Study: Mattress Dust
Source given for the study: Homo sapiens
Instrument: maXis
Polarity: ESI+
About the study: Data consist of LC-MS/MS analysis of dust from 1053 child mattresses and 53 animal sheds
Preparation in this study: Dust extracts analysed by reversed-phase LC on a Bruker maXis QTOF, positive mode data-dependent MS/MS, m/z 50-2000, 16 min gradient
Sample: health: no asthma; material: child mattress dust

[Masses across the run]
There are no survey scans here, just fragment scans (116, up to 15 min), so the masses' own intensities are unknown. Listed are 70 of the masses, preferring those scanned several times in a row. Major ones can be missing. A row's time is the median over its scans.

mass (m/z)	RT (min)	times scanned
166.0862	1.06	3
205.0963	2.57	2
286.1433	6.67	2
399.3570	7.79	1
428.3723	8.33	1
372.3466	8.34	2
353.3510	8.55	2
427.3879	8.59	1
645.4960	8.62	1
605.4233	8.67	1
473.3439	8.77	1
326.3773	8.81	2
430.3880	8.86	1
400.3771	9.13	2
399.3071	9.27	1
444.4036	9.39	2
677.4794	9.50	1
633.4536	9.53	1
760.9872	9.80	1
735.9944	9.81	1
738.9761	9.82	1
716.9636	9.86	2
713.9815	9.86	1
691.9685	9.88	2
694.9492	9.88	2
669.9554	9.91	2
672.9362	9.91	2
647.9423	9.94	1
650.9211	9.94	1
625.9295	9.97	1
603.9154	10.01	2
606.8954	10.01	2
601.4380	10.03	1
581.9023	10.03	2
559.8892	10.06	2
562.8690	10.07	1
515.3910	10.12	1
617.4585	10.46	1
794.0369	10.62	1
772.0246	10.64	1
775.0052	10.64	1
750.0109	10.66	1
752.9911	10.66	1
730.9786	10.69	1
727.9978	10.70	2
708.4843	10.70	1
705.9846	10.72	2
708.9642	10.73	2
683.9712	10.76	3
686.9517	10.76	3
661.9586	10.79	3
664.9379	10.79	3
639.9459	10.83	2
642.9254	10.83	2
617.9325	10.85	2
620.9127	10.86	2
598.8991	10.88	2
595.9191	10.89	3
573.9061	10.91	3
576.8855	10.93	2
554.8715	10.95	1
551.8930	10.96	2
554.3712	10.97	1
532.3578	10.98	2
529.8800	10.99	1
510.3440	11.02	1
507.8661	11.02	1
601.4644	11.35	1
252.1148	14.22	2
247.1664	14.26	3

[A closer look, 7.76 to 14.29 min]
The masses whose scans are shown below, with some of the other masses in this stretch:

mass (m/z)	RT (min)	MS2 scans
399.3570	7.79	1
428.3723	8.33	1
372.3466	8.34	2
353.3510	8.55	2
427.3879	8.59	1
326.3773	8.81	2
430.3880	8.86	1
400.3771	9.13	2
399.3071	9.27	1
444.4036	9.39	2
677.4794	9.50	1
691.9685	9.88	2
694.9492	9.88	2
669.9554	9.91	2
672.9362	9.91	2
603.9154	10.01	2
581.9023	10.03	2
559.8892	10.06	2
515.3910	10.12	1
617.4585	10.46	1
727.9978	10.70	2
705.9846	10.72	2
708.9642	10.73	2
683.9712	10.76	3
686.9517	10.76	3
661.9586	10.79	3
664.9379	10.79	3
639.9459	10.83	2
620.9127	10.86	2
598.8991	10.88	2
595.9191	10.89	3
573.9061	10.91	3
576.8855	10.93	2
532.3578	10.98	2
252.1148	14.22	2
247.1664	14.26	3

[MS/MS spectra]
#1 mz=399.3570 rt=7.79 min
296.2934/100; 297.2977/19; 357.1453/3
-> Tentatively pendecamaine, CCCCCCCCCCCCCCCC(=O)NCCC[N+](C)(C)CC(=O)[O-] or a related isomer (C23H46N2O3, [M+H]+). (p = 0.56).
Annotated peaks: 296.2934 = C19H38NO+

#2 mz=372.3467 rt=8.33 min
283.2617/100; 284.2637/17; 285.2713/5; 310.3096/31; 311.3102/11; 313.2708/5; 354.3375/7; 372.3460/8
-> C22H46NO3+; most likely C22H45NO3 as [M+H]+. No structure assigned. (p = 0.82).
Annotated peaks: 283.2617 = C18H35O2+ (C4H11NO lost); 310.3096 = C20H40NO+ (C2H6O2 lost); 313.2708 = C19H37O3+ (C3H9N lost); 354.3375 = C22H44NO2+ (H2O lost); 372.3460 = C22H46NO3+ (precursor)
Chance of each structure for C22H46NO3 [M]+: 2-hexadecanoyloxyethyl-(2-hydroxyethyl)-dimethylazanium, CCCCCCCCCCCCCCCC(=O)OCC[N+](C)(C)CCO 0.11; none of these 0.89

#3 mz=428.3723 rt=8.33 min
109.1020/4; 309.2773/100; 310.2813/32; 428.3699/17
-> Tentatively CCCCCCCCC=CCCCCCCCC(=O)OCC[N+](C)(CCO)CCO or a related isomer (C25H50NO4, [M]+). (p = 0.59).
Annotated peaks: 309.2773 = C20H37O2+; 428.3699 = C25H50NO4+ (precursor)

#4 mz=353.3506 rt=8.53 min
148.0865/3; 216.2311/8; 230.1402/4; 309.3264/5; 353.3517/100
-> Ion formula C22H45N2O+; adduct and structure open. This scan alone may not settle the call. (p = 0.94).
Annotated peaks: 216.2311 = C13H30NO+; 309.3264 = C20H41N2+ (C2H4O lost); 353.3517 = C22H45N2O+ (precursor)

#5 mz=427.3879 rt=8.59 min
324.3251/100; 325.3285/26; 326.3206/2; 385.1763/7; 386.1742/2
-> Tentatively carboxymethyl-dimethyl-[3-(octadecanoylamino)propyl]azanium, CCCCCCCCCCCCCCCCCC(=O)NCCC[N+](C)(C)CC(=O)[O-] or a related isomer (C25H50N2O3, [M+H]+). (p = 0.61).
Annotated peaks: 324.3251 = C21H42NO+

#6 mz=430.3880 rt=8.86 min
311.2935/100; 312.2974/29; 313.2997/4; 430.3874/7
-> Tentatively bis(2-hydroxyethyl)-methyl-(2-octadecanoyloxyethyl)azanium, CCCCCCCCCCCCCCCCCC(=O)OCC[N+](C)(CCO)CCO or a related isomer (C25H52NO4, [M]+). (p = 0.62).
Annotated peaks: 311.2935 = C20H39O2+; 430.3874 = C25H52NO4+ (precursor)

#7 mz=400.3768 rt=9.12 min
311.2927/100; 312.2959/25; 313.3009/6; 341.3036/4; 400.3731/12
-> Tentatively 2-hydroxyethyl-dimethyl-(2-octadecanoyloxyethyl)azanium, CCCCCCCCCCCCCCCCCC(=O)OCC[N+](C)(C)CCO or a related isomer (C24H50NO3, [M]+). (p = 0.59).
Annotated peaks: 311.2927 = C20H39O2+ (C4H11NO lost); 341.3036 = C21H41O3+ (C3H9N lost)

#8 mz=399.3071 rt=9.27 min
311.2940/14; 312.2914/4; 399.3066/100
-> Tentatively 2-[2-[2-(2-tridecan-7-yloxyethoxy)ethoxy]ethoxy]ethanol, CCCCCCC(CCCCCC)OCCOCCOCCOCCO or a related isomer (C21H44O5, [M+Na]+). (p = 0.52). Likely class: Organooxygen compounds. This ion alone may not settle the call.
Annotated peaks: 311.2940 = C20H39O2+; 399.3066 = C21H44NaO5+ (precursor)

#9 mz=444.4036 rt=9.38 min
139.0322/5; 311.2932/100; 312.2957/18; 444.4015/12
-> Ion formula probably C26H54NO4+. This scan alone may not settle the call. (p = 0.77).
Annotated peaks: 311.2932 = C20H39O2+; 444.4015 = C26H54NO4+ (precursor)

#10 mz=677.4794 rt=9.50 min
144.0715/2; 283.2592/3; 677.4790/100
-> Ion formula C34H70NaO11+; adduct and structure open. This ion alone may not settle the call.

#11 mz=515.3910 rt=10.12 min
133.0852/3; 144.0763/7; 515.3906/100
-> Tentatively CCCCCCCCCCCCCCCOCCOCCOCCOCCOCCOCCO or a related isomer (C27H56O7, [M+Na]+). (p = 0.52) Likely class: Organooxygen compounds. This ion alone may not settle the call.

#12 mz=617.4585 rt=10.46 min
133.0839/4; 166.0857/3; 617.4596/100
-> C32H66NaO9+; most likely C32H66O9 as [M+Na]+. No structure assigned. This ion alone may not settle the call. (p = 0.92)

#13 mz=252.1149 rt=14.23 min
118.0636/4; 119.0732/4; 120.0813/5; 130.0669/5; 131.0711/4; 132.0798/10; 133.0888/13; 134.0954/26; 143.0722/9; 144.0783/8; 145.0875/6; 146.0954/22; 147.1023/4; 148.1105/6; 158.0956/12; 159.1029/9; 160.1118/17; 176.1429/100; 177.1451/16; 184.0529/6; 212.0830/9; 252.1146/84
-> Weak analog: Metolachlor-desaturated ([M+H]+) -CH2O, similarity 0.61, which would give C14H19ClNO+. Ranked ion formulas (unconfirmed): C14H19ClNO+ 0.43.

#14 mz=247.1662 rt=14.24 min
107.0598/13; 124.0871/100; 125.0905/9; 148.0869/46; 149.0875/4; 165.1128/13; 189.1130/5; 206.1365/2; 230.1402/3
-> Ion formula probably C12H19N6+. (p = 0.74).
Annotated peaks: 107.0598 = C6H7N2+; 124.0871 = C6H10N3+; 148.0869 = C8H10N3+ (C4H9N3 lost); 165.1128 = C8H13N4+ (C4H6N2 lost); 189.1130 = C10H13N4+ (C2H6N2 lost)

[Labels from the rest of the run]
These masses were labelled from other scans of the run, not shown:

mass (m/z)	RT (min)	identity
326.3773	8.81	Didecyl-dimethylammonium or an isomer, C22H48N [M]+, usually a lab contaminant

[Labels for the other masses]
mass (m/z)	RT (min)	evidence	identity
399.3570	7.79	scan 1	tentatively pendecamaine or an isomer, C23H46N2O3 [M+H]+, usually a lab contaminant
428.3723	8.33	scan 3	tentatively CCCCCCCCC=CCCCCCCCC(=O)OCC[N+](C)(CCO)CCO or an isomer, C25H50NO4 [M]+, usually a lab contaminant
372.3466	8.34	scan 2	probably C22H45NO3 [M+H]+
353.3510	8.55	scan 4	probably C22H45N2O+
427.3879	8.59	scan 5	tentatively carboxymethyl-dimethyl-[3-(octadecanoylamino)propyl]azanium or an isomer, C25H50N2O3 [M+H]+, usually a lab contaminant
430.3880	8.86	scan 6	tentatively bis(2-hydroxyethyl)-methyl-(2-octadecanoyloxyethyl)azanium or an isomer, C25H52NO4 [M]+, usually a lab contaminant
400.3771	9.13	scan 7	tentatively 2-hydroxyethyl-dimethyl-(2-octadecanoyloxyethyl)azanium or an isomer, C24H50NO3 [M]+, usually a lab contaminant
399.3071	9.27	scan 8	tentatively 2-[2-[2-(2-tridecan-7-yloxyethoxy)ethoxy]ethoxy]ethanol or an isomer, C21H44O5 [M+Na]+, usually a lab contaminant
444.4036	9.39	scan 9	tentatively C26H54NO4+
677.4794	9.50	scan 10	probably C34H70NaO11+
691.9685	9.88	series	likely a PEG-type polymer or detergent, in a series with steps of C2H4O
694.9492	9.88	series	likely a PEG-type polymer or detergent, in a series with steps of C2H4O
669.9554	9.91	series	likely a PEG-type polymer or detergent, in a series with steps of C2H4O
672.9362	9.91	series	likely a PEG-type polymer or detergent, in a series with steps of C2H4O
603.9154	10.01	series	likely a PEG-type polymer or detergent, in a series with steps of C2H4O
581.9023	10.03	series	likely a PEG-type polymer or detergent, in a series with steps of C2H4O
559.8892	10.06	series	likely a PEG-type polymer or detergent, in a series with steps of C2H4O
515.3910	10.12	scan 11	tentatively CCCCCCCCCCCCCCCOCCOCCOCCOCCOCCOCCO or an isomer, C27H56O7 [M+Na]+, usually a lab contaminant
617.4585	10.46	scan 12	probably C32H66O9 [M+Na]+
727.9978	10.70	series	likely a PEG-type polymer or detergent, in a series with steps of C2H4O
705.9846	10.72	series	likely a PEG-type polymer or detergent, in a series with steps of C2H4O
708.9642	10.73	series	likely a PEG-type polymer or detergent, in a series with steps of C2H4O
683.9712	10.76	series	likely a PEG-type polymer or detergent, in a series with steps of C2H4O
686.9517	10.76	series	likely a PEG-type polymer or detergent, in a series with steps of C2H4O
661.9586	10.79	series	likely a PEG-type polymer or detergent, in a series with steps of C2H4O
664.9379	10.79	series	likely a PEG-type polymer or detergent, in a series with steps of C2H4O
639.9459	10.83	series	likely a PEG-type polymer or detergent, in a series with steps of C2H4O
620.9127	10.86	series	likely a PEG-type polymer or detergent, in a series with steps of C2H4O
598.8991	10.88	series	likely a PEG-type polymer or detergent, in a series with steps of C2H4O
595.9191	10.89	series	likely a PEG-type polymer or detergent, in a series with steps of C2H4O
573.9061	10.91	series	likely a PEG-type polymer or detergent, in a series with steps of C2H4O
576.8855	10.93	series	likely a PEG-type polymer or detergent, in a series with steps of C2H4O
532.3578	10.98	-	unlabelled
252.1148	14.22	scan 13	unlabelled
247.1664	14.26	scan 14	tentatively C12H19N6+